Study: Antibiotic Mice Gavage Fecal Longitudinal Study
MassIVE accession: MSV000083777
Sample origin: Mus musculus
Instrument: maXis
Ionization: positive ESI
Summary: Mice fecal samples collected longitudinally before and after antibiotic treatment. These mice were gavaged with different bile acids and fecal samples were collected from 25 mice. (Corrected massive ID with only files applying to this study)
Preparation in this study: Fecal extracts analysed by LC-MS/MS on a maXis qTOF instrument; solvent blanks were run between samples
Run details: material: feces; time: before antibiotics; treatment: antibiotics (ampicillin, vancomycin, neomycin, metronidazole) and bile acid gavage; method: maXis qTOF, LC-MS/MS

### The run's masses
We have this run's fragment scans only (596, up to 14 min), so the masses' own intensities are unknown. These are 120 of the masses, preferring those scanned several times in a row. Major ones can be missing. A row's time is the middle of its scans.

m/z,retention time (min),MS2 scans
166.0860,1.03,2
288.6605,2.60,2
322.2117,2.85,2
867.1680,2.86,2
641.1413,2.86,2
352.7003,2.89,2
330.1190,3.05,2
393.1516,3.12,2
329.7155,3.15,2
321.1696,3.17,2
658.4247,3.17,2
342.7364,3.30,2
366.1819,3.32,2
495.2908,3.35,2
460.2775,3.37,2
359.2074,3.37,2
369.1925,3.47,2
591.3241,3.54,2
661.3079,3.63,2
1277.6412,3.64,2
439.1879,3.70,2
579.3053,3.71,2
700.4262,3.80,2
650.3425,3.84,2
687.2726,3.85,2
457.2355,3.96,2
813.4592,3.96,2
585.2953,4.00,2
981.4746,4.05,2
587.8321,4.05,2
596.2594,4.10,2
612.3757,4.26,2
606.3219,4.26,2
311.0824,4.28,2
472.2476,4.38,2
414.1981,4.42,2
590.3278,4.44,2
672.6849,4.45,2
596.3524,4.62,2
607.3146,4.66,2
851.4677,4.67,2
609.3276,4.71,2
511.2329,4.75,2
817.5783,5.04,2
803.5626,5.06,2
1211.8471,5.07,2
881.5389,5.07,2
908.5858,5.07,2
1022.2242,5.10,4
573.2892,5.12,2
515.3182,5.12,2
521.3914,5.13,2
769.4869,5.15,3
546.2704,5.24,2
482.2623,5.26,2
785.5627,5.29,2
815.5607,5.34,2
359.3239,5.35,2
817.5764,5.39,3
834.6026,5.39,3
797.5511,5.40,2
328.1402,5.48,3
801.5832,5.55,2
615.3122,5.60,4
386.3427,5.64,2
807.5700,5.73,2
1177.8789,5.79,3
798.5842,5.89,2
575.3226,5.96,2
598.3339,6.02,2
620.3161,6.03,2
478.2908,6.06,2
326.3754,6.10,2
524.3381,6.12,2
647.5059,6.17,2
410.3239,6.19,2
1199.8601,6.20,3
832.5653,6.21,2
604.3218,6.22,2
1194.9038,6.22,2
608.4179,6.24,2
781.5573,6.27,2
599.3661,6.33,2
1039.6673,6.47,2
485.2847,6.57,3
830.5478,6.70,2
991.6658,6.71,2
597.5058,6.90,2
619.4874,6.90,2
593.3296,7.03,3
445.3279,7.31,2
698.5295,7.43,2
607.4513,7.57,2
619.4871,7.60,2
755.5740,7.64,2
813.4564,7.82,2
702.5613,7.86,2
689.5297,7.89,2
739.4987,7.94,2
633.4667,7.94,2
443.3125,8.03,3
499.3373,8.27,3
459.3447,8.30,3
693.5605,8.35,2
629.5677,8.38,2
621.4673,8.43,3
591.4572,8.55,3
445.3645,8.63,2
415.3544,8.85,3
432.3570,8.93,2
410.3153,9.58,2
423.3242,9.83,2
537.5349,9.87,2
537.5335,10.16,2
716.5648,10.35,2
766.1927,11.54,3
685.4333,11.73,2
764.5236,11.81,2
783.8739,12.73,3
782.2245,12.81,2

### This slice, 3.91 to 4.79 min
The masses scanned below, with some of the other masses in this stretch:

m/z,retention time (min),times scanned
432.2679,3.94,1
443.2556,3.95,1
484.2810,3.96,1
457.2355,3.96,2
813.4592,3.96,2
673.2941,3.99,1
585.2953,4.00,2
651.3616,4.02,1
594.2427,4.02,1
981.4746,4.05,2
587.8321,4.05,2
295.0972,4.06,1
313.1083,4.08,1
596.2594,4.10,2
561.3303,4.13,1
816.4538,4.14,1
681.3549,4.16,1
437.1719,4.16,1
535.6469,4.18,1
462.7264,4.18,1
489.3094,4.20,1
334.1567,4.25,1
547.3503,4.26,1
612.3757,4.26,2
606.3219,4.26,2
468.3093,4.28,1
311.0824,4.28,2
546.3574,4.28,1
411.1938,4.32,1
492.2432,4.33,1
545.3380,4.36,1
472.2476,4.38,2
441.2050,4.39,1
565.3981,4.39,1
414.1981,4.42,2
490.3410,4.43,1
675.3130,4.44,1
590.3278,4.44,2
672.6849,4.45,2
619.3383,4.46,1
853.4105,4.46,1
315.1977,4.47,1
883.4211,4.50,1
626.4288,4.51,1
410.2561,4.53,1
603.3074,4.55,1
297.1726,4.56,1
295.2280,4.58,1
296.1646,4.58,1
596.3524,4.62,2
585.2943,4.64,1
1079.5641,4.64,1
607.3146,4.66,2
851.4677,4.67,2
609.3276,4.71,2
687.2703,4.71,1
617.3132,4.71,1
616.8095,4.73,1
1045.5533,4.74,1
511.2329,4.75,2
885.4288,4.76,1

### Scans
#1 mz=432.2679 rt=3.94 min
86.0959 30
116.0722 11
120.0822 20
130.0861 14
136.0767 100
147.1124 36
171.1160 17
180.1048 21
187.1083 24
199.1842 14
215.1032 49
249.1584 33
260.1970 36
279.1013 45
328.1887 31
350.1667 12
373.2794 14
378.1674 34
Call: Low-mass fragments fit 116.0722 C5H10NO2+, 86.0959 C5H12N+.

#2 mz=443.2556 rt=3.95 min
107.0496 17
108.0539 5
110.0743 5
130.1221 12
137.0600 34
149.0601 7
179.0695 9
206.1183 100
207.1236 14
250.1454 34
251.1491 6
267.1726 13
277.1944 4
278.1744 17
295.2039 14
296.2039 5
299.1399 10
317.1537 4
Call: Best ion formula, uncertain: C25H35N2O5+. A better scan would help confirm this.
Chance of each structure for C25H34N2O5 [M+H]+: O=C(CCc1ccc(O)cc1)NCCCN(CCCCO)C(=O)CCc1ccc(O)cc1 (in silico), p=0.10 | none of these, p=0.90

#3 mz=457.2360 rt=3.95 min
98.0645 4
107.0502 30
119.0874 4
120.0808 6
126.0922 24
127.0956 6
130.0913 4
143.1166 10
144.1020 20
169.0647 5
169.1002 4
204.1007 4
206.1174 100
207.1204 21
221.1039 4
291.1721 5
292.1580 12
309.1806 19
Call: Tentatively the lipid LPC 11:1;O2 (C19H38NO9P, [M+H]+). The selected precursor is its M+1 isotope peak.

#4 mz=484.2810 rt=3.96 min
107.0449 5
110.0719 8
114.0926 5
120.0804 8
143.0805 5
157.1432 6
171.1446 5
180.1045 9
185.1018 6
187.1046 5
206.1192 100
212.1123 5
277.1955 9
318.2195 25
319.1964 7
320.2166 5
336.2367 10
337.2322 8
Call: Low-mass fragments fit 157.1432 C7H17N4+, 114.0926 C6H12NO+.

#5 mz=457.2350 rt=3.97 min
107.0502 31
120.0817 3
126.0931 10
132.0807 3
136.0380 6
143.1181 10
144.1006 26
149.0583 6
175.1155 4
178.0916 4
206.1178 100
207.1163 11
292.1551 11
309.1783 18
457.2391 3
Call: Best ion formula, uncertain: C25H33N2O6+.
Chance of each structure for C25H32N2O6 [M+H]+: O=C(O)CCCN(CCCNC(=O)CCc1ccc(O)cc1)C(=O)CCc1ccc(O)cc1 (in silico), p=0.12 | none of these, p=0.88

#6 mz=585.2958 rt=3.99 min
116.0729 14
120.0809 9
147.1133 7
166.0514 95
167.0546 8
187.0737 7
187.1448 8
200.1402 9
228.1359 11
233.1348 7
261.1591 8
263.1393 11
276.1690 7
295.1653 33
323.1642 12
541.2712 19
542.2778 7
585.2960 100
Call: Low-mass fragments fit 120.0809 C8H10N+. Ranked ion formulas (unconfirmed): C32H45N2O6S+, score 0.11.

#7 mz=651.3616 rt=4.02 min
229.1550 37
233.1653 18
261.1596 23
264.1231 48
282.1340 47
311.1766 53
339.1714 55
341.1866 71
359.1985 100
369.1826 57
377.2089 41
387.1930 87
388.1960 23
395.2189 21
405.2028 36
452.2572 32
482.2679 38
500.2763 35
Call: Likely formula C32H50N4O10 ([M+H]+, ion C32H51N4O10+). A better scan would help confirm this.
Chance of each structure for C32H50N4O10 [M+H]+: CC(C)CC(NC(=O)C(Cc1ccccc1)NCC(=O)C(O)C(O)C(O)CO)C(=O)NC(CC(C)C)C(=O)N1CCCC1C(=O)O (in silico), p=0.14 | none of these, p=0.86

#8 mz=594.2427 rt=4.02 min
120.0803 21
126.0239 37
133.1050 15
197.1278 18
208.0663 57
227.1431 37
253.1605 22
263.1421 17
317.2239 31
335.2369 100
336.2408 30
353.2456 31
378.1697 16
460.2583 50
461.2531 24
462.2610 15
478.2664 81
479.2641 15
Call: Fragments: 353.2456 C24H33O2+, 317.2239 C24H29+, 227.1431 C16H19O+. Likely formula C26H43NO10S2 ([M+H]+, ion C26H44NO10S2+).

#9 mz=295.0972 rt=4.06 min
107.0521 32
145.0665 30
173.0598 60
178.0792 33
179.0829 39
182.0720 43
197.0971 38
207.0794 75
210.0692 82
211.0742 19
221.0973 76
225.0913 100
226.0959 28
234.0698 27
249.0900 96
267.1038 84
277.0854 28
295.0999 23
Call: Assigned ions: 249.0900 C17H13O2+, 225.0913 C15H13O2+. The ion is C18H15O4+.

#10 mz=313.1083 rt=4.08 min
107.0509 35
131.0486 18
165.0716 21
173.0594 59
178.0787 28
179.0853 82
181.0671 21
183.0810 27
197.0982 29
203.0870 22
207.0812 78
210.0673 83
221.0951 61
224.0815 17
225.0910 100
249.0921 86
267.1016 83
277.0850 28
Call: Precursor loses CH2O2 + H2O to 249.0921, C5H8O4 to 181.0671. Peaks explained: 249.0921 C17H13O2+, 225.0910 C15H13O2+. Likely formula C18H16O5 ([M+H]+, ion C18H17O5+).

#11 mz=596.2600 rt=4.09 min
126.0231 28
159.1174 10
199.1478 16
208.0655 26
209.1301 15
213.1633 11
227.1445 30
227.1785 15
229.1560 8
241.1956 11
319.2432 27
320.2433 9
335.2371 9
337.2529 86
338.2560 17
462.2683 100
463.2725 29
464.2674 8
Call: [M+H]+ of C26H45NO10S2; a weak lead is 3-Sulfocholyltaurine, CC(CCC(=O)NCCS(=O)(=O)O)C1CCC2C3C(O)CC4CC(OS(=O)(=O)O)CCC4(C)C3CC(O)C12C or something close to it.
Chance of each structure for C26H45NO10S2 [M+H]+: 3-Sulfocholyltaurine, CC(CCC(=O)NCCS(=O)(=O)O)C1CCC2C3C(O)CC4CC(OS(=O)(=O)O)CCC4(C)C3CC(O)C12C, p=0.40 | CC(CCC(=O)NCCS(=O)(=O)O)C1CCC2C3C(OS(=O)(=O)O)CC4CC(O)CCC4(C)C3CC(O)C12C, p=0.13 | CC(CCC(=O)NCCS(=O)(=O)O)C1CCC2C3C(OS(=O)(=O)O)C(O)C4CC(O)CCC4(C)C3CCC12C, p=0.06 | none of these, p=0.41

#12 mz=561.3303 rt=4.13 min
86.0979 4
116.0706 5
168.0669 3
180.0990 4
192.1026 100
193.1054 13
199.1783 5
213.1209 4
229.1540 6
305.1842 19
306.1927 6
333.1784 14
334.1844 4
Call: Likely formula C29H44N4O7 ([M+H]+, ion C29H45N4O7+). A better scan would help confirm this.

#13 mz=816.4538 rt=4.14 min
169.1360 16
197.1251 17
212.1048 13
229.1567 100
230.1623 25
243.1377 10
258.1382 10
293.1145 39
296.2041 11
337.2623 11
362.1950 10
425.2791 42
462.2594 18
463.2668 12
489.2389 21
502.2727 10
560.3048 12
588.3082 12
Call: Not annotated.

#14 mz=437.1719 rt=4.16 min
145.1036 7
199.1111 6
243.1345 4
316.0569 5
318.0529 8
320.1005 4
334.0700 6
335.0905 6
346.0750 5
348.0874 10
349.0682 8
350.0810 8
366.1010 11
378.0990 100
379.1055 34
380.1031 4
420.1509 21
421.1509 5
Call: Precursor loses NH3 to 420.1509, C3H9N to 378.0990.

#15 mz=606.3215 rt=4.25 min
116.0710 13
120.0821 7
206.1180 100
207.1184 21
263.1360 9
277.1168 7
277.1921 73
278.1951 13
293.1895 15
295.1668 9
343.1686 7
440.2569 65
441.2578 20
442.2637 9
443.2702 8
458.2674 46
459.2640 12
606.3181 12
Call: Low-mass fragments fit 116.0710 C5H10NO2+. Ranked ion formulas (unconfirmed): C32H48NO10+, score 0.13.

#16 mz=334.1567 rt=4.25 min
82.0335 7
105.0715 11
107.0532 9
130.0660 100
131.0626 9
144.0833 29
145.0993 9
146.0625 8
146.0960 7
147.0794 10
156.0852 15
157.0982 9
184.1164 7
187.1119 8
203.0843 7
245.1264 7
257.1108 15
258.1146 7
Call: Likely formula C20H19N3O2 ([M+H]+, ion C20H20N3O2+). A better scan would help confirm this.

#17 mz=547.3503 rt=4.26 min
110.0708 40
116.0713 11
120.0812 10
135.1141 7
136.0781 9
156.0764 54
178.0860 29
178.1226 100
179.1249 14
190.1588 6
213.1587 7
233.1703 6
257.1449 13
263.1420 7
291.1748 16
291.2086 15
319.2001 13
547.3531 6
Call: Low-mass fragments fit 120.0812 C8H10N+, 116.0713 C5H10NO2+.

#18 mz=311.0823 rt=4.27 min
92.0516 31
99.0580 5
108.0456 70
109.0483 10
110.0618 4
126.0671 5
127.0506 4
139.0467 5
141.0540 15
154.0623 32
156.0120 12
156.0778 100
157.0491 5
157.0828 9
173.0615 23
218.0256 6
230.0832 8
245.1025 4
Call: Assigned product ions: 141.0540 C7H9O3+, 108.0456 C6H6NO+, 92.0516 C3H10NS+. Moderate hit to Sulfadimethoxine, COc1cc(NS(=O)(=O)c2ccc(N)cc2)nc(OC)n1; C12H14N4O4S as [M+H]+. The formula is firmer than the structure. The spectrum does not separate it from Sulfadoxine (COc1ncnc(NS(=O)(=O)c2ccc(N)cc2)c1OC).

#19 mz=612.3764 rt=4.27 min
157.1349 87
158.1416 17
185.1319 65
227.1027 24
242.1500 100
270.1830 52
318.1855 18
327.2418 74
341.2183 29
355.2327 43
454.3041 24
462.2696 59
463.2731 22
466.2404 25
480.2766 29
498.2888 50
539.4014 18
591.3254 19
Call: Low-mass fragments fit 157.1349 C8H17N2O+.

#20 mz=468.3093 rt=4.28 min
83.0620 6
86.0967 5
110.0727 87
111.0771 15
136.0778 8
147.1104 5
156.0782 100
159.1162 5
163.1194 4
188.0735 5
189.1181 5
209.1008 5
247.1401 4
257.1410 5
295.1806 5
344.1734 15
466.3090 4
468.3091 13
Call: Best ion formula, uncertain: C24H42N3O6+. A better scan would help confirm this.

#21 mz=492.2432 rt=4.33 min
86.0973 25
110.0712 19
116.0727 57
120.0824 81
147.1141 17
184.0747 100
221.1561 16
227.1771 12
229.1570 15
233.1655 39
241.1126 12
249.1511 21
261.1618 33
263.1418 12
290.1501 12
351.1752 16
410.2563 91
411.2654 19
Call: Low-mass fragments fit 86.0973 C5H12N+.

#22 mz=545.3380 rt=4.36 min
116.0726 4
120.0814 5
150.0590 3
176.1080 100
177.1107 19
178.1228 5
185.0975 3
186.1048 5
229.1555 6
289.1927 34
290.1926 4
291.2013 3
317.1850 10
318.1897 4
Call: Low-mass fragments fit 120.0814 C8H10N+. Ranked ion formulas (unconfirmed): C31H49N2O4S+, score 0.09.

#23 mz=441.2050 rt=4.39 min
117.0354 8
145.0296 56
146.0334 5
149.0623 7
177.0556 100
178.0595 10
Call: Unassigned.

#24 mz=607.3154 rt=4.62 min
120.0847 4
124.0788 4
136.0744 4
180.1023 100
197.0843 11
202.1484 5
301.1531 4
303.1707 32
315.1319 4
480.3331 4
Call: Fragments: 303.1707 C17H23N2O3+, 180.1023 C10H14NO2+. Likely formula C33H42N4O7 ([M+H]+, ion C33H43N4O7+).

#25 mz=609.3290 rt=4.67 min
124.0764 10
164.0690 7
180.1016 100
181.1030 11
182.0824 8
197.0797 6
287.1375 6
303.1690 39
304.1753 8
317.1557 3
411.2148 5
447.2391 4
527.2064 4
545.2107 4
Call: Likely formula C33H44N4O7 ([M+H]+, ion C33H45N4O7+). A better scan would help confirm this.
Chance of each structure for C33H44N4O7 [M+H]+: CCC1=C(C)C(Cc2[nH]c(Cc3[nH]c(CC4NC(=O)C(C)=C4CCO)c(C)c3CCC(=O)O)c(CCC(=O)O)c2C)NC1=O, p=0.22 | CC=C1C(=O)NC(Cc2[nH]c(Cc3[nH]c(=CC4NC(=O)C(C)C4CC)c(=CO)c3CCC(=O)O)c(CCC(=O)O)c2C)C1C, p=0.03 | CCC1C(=O)NC(Cc2[nH]c(Cc3[nH]c(C=C4NC(=O)C(C)C4CC)c(C)c3CCC(=O)O)c(CCC(=O)O)c2C)C1=CO, p=0.03 | none of these, p=0.72

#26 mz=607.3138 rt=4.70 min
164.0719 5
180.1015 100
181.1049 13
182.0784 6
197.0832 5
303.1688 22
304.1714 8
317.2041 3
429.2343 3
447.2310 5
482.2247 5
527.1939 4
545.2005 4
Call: Fragment formulas: 482.2247 C26H32N3O6+, 197.0832 C11H9N4+, 180.1015 C10H14NO2+, 164.0719 C9H10NO2+. Likely formula C33H42N4O7 ([M+H]+, ion C33H43N4O7+).

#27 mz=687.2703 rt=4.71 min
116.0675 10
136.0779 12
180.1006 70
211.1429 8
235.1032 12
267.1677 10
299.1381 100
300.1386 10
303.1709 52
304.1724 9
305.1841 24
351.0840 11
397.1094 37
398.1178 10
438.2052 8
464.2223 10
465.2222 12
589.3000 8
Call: No confident match or formula.

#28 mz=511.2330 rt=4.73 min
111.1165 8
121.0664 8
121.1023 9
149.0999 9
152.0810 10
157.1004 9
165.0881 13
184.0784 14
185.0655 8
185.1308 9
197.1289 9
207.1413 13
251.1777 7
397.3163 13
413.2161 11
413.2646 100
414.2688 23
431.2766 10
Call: Best ion formula, uncertain: C24H40NaO8S+. A better scan would help confirm this.

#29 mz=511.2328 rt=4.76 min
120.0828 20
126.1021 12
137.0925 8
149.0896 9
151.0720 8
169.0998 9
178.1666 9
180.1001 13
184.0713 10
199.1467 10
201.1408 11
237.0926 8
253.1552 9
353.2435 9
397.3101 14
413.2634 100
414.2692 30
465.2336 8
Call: Best ion formula, uncertain: C24H40NaO8S+. A better scan would help confirm this.

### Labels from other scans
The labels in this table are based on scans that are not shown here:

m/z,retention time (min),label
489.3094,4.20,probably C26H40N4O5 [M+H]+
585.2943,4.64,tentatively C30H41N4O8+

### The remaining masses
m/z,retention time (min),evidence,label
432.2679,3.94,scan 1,unknown
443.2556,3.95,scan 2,tentatively C25H35N2O5+
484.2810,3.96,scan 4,unknown
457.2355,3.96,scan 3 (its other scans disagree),perhaps an isotope peak of C19H39NO9P+
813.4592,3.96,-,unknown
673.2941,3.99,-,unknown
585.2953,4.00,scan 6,unknown
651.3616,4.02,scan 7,probably C32H50N4O10 [M+H]+
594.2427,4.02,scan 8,probably C26H43NO10S2 [M+H]+
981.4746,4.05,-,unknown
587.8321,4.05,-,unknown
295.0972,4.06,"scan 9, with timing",probably [M+H-H2O]+ of the molecule that gives 313.1083 (C18H16O5)
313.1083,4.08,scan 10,probably C18H16O5 [M+H]+
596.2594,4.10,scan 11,"tentatively 3-Sulfocholyltaurine or an isomer, C26H45NO10S2 [M+H]+"
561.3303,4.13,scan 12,probably C29H44N4O7 [M+H]+
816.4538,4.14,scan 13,unknown
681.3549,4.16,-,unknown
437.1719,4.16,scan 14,unknown
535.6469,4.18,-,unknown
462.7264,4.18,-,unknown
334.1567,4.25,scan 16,probably C20H19N3O2 [M+H]+
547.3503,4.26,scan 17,unknown
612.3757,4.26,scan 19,unknown
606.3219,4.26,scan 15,unknown
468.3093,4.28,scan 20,tentatively C24H42N3O6+
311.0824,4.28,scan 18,"tentatively Sulfadimethoxine or an isomer, C12H14N4O4S [M+H]+, often an added standard"
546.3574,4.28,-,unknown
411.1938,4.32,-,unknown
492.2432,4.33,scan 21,unknown
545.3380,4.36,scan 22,unknown
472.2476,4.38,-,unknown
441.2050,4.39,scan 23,unknown
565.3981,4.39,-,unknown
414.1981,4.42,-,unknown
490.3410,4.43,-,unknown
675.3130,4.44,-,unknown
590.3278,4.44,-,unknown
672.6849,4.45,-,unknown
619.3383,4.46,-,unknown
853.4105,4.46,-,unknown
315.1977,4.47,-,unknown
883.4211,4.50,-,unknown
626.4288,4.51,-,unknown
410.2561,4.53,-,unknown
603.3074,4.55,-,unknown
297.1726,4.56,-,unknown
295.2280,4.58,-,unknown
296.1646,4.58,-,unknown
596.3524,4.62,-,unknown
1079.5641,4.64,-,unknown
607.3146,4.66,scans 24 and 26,probably C33H42N4O7 [M+H]+
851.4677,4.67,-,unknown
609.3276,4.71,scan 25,probably C33H44N4O7 [M+H]+
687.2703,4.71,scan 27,unknown
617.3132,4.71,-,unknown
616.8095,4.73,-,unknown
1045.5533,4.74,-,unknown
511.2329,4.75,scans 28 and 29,tentatively C24H40NaO8S+
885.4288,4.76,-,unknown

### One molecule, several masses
- At 4.08 min, 2 masses probably come from one molecule, C18H16O5: 313.1083 [M+H]+ and 295.0972 [M+H-H2O]+.